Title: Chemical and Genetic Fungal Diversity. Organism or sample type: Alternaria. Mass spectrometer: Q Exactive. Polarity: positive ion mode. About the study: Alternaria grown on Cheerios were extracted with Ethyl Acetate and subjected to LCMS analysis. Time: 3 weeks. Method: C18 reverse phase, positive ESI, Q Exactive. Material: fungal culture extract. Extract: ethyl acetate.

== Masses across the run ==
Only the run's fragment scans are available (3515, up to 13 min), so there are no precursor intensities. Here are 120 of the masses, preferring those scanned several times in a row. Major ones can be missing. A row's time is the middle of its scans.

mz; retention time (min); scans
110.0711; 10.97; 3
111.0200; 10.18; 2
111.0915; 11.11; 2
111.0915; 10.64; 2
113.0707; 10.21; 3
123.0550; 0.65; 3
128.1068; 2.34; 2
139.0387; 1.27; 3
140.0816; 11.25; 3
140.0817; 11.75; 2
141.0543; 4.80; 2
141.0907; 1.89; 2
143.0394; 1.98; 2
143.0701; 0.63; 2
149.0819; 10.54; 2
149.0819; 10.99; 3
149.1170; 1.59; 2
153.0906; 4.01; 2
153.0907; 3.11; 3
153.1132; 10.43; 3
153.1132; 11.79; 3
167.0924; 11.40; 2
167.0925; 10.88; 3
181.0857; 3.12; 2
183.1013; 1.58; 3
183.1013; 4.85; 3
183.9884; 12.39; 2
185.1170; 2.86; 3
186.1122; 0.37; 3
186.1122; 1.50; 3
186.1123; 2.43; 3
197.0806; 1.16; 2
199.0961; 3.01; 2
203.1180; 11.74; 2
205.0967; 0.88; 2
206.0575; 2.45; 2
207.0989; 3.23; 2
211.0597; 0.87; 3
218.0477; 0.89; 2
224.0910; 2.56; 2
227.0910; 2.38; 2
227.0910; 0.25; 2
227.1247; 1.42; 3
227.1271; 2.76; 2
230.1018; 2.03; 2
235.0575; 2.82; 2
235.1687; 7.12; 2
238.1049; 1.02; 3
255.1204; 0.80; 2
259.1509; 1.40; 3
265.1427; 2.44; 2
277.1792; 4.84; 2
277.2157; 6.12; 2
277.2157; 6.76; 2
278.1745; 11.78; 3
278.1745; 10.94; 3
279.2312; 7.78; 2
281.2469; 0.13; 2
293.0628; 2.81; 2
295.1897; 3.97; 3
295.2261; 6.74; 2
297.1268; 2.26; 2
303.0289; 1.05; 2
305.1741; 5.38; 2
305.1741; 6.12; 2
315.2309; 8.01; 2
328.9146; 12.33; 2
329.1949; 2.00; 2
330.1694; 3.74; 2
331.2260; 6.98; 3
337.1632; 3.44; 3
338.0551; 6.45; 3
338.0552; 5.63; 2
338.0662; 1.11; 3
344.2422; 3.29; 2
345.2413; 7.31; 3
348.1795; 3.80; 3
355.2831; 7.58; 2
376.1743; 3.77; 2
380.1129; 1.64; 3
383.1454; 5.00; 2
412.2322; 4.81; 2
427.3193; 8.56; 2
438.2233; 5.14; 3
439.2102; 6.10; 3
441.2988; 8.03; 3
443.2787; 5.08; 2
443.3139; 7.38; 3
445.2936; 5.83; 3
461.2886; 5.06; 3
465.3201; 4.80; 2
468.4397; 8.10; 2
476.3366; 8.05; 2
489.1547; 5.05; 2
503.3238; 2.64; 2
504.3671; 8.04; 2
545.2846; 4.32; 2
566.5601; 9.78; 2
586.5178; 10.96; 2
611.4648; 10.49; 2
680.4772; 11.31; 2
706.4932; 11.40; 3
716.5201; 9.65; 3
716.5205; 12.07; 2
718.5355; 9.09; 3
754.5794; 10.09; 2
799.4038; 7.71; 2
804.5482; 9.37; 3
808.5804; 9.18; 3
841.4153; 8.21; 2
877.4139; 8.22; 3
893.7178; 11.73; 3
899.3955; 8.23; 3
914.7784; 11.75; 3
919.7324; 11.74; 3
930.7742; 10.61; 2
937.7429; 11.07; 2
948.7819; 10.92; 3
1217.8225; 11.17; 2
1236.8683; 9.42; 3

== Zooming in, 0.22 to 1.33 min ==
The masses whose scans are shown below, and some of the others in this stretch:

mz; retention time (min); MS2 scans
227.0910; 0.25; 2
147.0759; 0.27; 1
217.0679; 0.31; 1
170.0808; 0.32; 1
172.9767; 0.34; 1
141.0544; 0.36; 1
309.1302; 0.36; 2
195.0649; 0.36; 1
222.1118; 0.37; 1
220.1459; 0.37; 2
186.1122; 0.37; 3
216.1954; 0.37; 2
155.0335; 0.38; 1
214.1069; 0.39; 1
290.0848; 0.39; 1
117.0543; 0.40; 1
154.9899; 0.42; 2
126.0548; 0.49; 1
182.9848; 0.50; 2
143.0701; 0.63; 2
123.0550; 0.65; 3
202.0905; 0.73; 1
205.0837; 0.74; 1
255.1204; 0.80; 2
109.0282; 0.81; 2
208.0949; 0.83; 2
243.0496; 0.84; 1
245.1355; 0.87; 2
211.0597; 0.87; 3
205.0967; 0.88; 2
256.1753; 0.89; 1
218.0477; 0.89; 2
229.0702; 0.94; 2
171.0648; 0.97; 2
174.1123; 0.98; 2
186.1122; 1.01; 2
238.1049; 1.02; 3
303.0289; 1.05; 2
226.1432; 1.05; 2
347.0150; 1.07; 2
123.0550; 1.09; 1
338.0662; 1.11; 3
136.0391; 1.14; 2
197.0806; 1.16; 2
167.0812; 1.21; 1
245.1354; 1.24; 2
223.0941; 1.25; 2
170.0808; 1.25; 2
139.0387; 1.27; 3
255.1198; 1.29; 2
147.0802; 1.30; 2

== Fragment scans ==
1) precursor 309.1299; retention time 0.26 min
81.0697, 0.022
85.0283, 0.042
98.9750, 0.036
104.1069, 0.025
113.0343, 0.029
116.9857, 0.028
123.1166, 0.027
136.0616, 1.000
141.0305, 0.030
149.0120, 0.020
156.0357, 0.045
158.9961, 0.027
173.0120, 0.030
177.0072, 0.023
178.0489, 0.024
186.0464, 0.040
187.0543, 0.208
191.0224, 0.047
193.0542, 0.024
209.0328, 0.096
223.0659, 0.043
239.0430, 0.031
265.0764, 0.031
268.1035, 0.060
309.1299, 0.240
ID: [M+H]+ of C12H16N6O4; probably NECA, CCNC(=O)C1OC(n2cnc3c(N)ncnc32)C(O)C1O or a near isomer. This scan alone may not settle the call. Confidence 0.73.
Candidates for C12H16N6O4 [M+H]+, with the chance of each: 0.35 NECA, CCNC(=O)C1OC(n2cnc3c(N)ncnc32)C(O)C1O; 0.65 other
Peak assignments: 309.1299 = C12H17N6O4+ (precursor); 268.1035 = C10H14N5O4+ (C2H3N lost); 136.0616 = C5H6N5+; 85.0283 = C4H5O2+

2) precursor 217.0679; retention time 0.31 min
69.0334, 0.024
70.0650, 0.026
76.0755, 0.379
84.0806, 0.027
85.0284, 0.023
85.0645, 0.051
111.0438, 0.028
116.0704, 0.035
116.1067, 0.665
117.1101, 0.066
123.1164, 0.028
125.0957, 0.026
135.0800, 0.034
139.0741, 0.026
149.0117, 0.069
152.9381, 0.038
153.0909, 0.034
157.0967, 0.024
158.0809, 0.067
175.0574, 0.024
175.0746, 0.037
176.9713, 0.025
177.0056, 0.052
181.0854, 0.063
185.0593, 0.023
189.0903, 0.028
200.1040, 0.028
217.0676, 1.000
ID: Tentative composition C7H14NaO6+.

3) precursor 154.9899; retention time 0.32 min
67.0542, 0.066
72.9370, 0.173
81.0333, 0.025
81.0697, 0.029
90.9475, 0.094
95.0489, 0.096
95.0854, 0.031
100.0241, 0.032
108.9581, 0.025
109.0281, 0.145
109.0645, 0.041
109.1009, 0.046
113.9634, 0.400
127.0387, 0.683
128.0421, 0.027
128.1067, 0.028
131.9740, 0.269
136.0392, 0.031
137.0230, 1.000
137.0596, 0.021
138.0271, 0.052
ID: Reads as iron adduct ion (FeC4H7N2O+). This scan alone may not settle the call. Confidence 0.91.

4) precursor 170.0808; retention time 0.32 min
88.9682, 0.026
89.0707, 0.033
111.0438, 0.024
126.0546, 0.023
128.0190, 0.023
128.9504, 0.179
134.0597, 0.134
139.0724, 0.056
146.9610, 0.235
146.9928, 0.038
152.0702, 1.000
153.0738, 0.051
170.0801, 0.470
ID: Likely formula C8H11NO3 ([M+H]+, ion C8H12NO3+). Confidence 0.87.
Candidates for C8H11NO3 [M+H]+, with the chance of each: 0.36 Norepinephrine, NCC(O)c1ccc(O)c(O)c1; 0.05 pyridoxine, Cc1ncc(CO)c(CO)c1O; 0.59 other
Peak assignments: 170.0801 = C8H12NO3+ (precursor); 152.0702 = C8H10NO2+ (H2O lost); 134.0597 = C8H8NO+ (2 H2O lost)

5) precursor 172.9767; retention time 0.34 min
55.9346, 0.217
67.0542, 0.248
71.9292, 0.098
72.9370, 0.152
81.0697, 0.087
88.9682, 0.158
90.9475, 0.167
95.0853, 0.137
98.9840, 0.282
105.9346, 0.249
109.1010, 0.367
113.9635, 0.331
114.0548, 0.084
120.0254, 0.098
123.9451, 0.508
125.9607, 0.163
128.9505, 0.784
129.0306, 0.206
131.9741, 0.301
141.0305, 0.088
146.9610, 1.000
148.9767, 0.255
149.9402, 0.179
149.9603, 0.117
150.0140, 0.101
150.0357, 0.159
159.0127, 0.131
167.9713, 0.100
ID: Reads as iron adduct ion (FeC4H7NO3+). Confidence 0.95.

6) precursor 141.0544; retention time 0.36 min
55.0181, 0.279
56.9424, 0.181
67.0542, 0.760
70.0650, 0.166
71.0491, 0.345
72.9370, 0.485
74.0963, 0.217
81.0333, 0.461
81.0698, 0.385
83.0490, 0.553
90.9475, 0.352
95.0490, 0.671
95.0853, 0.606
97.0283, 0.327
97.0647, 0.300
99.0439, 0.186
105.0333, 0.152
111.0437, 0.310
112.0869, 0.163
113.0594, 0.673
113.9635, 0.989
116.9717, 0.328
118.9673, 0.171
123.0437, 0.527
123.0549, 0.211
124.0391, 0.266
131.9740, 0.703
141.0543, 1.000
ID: Precursor loses H2O to 123.0437, CO to 113.0594, CH2O2 to 95.0490, C2H2O3 to 67.0542. Low-mass fragments fit 123.0437 C7H7O2+, 113.0594 C6H9O2+, 111.0437 C6H7O2+, 99.0439 C5H7O2+, 97.0647 C6H9O+, 97.0283 C5H5O2+, 95.0490 C6H7O+, 83.0490 C5H7O+, 81.0698 C6H9+, 81.0333 C5H5O+, 74.0963 C4H12N+, 71.0491 C4H7O+, 67.0542 C5H7+, 55.0181 C3H3O+. No formula scored well. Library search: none.

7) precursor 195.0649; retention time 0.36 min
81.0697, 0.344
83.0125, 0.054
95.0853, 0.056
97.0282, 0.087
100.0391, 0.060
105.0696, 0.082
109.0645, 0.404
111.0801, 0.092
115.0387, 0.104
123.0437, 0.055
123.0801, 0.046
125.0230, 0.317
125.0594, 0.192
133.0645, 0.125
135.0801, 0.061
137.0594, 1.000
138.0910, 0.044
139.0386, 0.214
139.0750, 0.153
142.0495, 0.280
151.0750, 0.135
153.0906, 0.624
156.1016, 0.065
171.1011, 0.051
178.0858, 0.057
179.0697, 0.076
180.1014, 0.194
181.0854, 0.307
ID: Likely formula C10H10O4 ([M+H]+, ion C10H11O4+). Confidence 0.80.
Peak assignments: 151.0750 = C9H11O2+ (CO2 lost); 139.0750 = C8H11O2+ (C2O2 lost); 139.0386 = C7H7O3+ (C3H4O lost); 137.0594 = C8H9O2+ (C2H2O2 lost); 133.0645 = C9H9O+ (CH2O3 lost); 125.0594 = C7H9O2+ (C3H2O2 lost); 125.0230 = C6H5O3+ (C4H6O lost); 123.0801 = C8H11O+ (C2O3 lost); 123.0437 = C7H7O2+ (C3H4O2 lost); 115.0387 = C5H7O3+ (C5H4O lost); 111.0801 = C7H11O+ (C3O3 lost); 109.0645 = C7H9O+ (C3H2O3 lost); 105.0696 = C8H9+ (C2H2O4 lost); 97.0282 = C5H5O2+ (C5H6O2 lost); 95.0853 = C7H11+ (C3O4 lost); 83.0125 = C4H3O2+; 81.0697 = C6H9+

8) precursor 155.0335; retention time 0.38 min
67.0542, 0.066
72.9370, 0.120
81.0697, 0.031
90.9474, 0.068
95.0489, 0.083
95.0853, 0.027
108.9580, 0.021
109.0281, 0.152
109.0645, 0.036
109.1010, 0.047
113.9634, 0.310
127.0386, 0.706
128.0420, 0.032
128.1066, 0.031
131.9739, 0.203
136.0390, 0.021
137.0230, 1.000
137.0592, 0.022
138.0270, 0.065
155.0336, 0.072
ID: Likely formula C7H6O4 ([M+H]+, ion C7H7O4+). Confidence 0.88.
Peak assignments: 155.0336 = C7H7O4+ (precursor); 137.0230 = C7H5O3+ (H2O lost); 127.0386 = C6H7O3+ (CO lost); 109.0281 = C6H5O2+ (CH2O2 lost); 67.0542 = C5H7+ (C2O4 lost)

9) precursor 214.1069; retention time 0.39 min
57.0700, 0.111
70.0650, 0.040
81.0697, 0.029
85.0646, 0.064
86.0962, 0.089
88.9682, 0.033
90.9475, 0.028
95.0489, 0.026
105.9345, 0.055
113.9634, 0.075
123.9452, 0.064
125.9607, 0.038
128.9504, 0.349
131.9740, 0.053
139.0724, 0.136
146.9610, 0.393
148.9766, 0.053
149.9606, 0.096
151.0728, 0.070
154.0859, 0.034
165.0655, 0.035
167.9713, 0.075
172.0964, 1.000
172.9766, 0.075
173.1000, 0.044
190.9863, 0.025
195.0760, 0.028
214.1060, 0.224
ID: Likely formula C10H15NO4 ([M+H]+, ion C10H16NO4+). Confidence 0.75.
Peak assignments: 214.1060 = C10H16NO4+ (precursor); 172.0964 = C8H14NO3+ (C2H2O lost); 86.0962 = C5H12N+; 85.0646 = C5H9O+; 57.0700 = C4H9+

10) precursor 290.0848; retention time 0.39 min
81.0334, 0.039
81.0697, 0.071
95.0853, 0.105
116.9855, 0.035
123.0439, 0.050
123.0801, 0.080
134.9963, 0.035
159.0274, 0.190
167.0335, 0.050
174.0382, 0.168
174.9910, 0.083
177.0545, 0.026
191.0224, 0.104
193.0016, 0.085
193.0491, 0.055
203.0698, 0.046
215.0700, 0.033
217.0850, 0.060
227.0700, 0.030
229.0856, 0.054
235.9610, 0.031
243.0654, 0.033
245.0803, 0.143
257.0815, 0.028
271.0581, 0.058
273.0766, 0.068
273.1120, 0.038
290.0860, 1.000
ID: Reads as metal adduct ion. Confidence 0.65.

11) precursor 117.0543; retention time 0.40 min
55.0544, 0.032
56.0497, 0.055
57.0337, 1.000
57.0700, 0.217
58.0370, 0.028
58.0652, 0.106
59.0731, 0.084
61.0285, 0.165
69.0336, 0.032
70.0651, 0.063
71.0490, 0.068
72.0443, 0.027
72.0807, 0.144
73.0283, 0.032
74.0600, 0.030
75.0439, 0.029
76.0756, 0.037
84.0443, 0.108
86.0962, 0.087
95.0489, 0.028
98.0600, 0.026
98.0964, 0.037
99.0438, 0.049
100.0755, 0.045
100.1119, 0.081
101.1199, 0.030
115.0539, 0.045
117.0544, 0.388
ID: Likely formula C5H8O3 ([M+H]+, ion C5H9O3+). Confidence 0.84.
Peak assignments: 117.0544 = C5H9O3+ (precursor); 99.0438 = C5H7O2+ (H2O lost); 71.0490 = C4H7O+ (CH2O2 lost); 61.0285 = C2H5O2+ (C3H4O lost); 57.0337 = C3H5O+ (C2H4O2 lost)

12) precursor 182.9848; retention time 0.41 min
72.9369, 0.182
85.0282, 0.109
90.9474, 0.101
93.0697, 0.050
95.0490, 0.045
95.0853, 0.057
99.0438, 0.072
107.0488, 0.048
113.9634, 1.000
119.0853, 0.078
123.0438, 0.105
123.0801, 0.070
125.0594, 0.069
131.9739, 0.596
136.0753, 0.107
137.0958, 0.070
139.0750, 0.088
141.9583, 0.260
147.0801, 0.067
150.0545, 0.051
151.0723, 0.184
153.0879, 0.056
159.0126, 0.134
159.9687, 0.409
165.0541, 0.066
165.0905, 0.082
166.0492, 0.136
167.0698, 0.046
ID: Reads as iron adduct ion (FeC5H7N2O2+). This scan alone may not settle the call. Confidence 0.91.

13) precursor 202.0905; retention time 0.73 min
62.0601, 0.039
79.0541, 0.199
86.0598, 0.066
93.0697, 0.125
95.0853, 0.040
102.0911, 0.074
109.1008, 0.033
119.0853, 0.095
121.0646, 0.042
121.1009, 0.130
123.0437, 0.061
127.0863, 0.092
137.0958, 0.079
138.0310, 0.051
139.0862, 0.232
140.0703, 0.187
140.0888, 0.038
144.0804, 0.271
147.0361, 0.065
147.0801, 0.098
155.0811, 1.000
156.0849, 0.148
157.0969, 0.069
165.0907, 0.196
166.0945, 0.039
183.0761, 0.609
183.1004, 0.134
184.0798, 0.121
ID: Tentative composition C8H13N2O4+. What was isolated is the M+1 isotope of that ion. Confidence 0.85.

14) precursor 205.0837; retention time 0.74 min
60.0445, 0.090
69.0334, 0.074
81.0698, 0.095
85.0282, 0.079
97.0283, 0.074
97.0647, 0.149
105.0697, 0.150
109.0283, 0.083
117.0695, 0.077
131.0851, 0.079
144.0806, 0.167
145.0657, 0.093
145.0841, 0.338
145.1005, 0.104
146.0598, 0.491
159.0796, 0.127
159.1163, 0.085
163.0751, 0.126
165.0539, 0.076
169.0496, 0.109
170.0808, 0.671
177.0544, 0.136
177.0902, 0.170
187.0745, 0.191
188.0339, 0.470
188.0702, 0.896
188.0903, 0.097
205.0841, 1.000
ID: Tentative composition C10H14NaO3+. This spectrum alone may not be enough to confirm it. Much of the strong signal is not assigned to this ion.

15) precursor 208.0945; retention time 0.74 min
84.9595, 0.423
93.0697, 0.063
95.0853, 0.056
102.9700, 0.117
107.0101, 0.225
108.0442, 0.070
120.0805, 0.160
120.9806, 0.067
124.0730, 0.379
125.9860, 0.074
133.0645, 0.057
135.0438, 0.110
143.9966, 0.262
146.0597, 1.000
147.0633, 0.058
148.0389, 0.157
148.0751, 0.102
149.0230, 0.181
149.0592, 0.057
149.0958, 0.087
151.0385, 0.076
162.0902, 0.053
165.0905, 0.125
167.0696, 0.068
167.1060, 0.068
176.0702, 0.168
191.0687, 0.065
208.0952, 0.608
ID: Tentative composition C9H15NNaO3+. This ion alone may not settle the call.

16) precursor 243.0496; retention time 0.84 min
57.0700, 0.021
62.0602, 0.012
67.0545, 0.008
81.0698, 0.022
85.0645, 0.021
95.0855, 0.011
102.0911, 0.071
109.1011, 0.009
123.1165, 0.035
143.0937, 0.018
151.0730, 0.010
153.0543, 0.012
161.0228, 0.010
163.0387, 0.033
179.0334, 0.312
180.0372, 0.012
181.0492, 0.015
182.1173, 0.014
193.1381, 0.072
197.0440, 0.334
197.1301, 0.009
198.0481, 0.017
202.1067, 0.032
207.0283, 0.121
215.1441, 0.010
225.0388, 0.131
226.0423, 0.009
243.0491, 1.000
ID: Likely formula C10H10O7 ([M+H]+, ion C10H11O7+). Confidence 0.76.
Peak assignments: 243.0491 = C10H11O7+ (precursor); 225.0388 = C10H9O6+ (H2O lost); 207.0283 = C10H7O5+ (2 H2O lost); 197.0440 = C9H9O5+ (CH2O2 lost); 181.0492 = C9H9O4+ (CH2O3 lost); 179.0334 = C9H7O4+ (CH2O2 + H2O lost); 163.0387 = C9H7O3+ (CH4O4 lost); 81.0698 = C6H9+

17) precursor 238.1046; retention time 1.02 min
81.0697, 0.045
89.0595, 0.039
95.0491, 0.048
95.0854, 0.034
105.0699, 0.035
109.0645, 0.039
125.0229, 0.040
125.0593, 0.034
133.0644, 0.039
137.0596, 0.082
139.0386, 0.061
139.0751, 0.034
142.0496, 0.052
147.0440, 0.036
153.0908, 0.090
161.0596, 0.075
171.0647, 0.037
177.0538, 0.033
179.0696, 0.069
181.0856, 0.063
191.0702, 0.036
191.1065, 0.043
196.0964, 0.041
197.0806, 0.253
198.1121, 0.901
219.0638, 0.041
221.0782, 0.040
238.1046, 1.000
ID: Composition C10H17NNaO4+; not identified further. This ion alone may not settle the call. Confidence 0.94.
Peak assignments: 238.1046 = C10H17NNaO4+ (precursor); 221.0782 = C10H14NaO4+ (NH3 lost); 198.1121 = C10H16NO3+ (HNaO lost); 197.0806 = C10H13O4+; 196.0964 = C10H14NO3+; 181.0856 = C10H13O3+; 179.0696 = C10H11O3+; 171.0647 = C8H11O4+ (C2H6NNa lost); 161.0596 = C10H9O2+; 153.0908 = C9H13O2+ (CH4NNaO2 lost); 142.0496 = C6H8NO3+ (C4H9NaO lost); 139.0386 = C7H7O3+; 137.0596 = C8H9O2+; 133.0644 = C9H9O+; 125.0229 = C6H5O3+; 109.0645 = C7H9O+; 95.0491 = C6H7O+; 89.0595 = C4H9O2+; 81.0697 = C6H9+

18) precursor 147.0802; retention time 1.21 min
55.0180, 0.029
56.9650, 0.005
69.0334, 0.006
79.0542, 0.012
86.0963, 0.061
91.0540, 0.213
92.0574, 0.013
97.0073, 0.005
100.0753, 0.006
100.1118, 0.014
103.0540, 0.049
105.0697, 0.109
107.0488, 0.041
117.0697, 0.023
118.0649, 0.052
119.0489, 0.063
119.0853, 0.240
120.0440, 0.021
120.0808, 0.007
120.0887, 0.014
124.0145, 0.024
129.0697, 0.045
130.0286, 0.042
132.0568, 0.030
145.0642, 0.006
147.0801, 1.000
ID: Precursor loses H2O to 129.0697, CO to 119.0853, C2H4 to 119.0489, C2H2O to 105.0697. Low-mass fragments fit 129.0697 C10H9+, 119.0853 C9H11+, 118.0649 C8H8N+, 117.0697 C9H9+, 107.0488 C7H7O+, 105.0697 C8H9+, 103.0540 C8H7+, 100.1118 C6H14N+, 91.0540 C7H7+, 86.0963 C5H12N+, 79.0542 C6H7+, 55.0180 C3H3O+. No formula scored well. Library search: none.

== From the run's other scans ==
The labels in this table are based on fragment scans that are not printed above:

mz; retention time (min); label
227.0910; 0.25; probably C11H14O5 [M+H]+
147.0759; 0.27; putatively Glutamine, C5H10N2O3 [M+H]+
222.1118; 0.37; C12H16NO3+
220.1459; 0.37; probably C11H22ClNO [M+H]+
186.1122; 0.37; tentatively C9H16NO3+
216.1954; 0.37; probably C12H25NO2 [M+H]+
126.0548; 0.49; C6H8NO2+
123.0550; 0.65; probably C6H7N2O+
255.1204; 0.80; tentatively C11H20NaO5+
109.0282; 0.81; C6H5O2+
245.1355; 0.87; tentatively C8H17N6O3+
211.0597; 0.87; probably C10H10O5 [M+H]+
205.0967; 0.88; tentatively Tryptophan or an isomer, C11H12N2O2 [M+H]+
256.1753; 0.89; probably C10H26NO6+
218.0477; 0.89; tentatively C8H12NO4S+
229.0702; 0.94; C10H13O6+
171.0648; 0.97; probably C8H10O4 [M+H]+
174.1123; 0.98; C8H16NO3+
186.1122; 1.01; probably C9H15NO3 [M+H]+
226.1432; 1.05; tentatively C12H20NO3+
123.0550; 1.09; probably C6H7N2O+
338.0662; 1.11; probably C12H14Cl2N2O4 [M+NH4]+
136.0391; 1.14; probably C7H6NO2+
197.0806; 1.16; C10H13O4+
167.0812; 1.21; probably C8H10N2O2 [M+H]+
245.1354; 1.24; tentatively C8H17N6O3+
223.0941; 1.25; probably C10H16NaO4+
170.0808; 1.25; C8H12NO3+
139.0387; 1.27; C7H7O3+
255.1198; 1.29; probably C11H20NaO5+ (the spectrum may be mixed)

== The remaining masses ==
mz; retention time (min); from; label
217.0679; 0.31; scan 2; tentatively C7H14NaO6+
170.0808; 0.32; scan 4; probably C8H11NO3 [M+H]+
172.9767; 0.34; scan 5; probably an iron adduct ion
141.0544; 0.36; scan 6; not assigned
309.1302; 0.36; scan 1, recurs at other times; likely NECA or an isomer, C12H16N6O4 [M+H]+ (perhaps background, or a peak's tail)
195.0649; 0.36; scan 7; probably C10H10O4 [M+H]+
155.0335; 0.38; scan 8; probably C7H6O4 [M+H]+
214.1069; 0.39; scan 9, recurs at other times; probably C10H15NO4 [M+H]+ (perhaps background, or a peak's tail)
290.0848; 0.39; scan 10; probably a metal adduct ion
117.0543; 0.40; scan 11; probably C5H8O3 [M+H]+
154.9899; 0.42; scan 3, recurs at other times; probably an iron adduct ion (perhaps background, or a peak's tail)
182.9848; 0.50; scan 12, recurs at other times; probably an iron adduct ion (perhaps background, or a peak's tail)
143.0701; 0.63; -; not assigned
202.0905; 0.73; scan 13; perhaps an isotope peak of C8H13N2O4+
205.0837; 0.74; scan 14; tentatively C10H14NaO3+ (the spectrum may be mixed)
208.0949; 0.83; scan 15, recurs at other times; tentatively C9H15NNaO3+ (perhaps background, or a peak's tail)
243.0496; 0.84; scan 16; probably C10H10O7 [M+H]+
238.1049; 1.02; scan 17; probably C10H17NNaO4+
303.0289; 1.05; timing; probably [M+H-H2O]+ of the molecule that gives 338.0662 (C12H14Cl2N2O4)
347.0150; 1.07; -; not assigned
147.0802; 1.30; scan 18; not assigned

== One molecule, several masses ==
- At 1.11 min, 2 masses probably come from one molecule, C12H14Cl2N2O4: 338.0662 [M+NH4]+ and 303.0289 [M+H-H2O]+.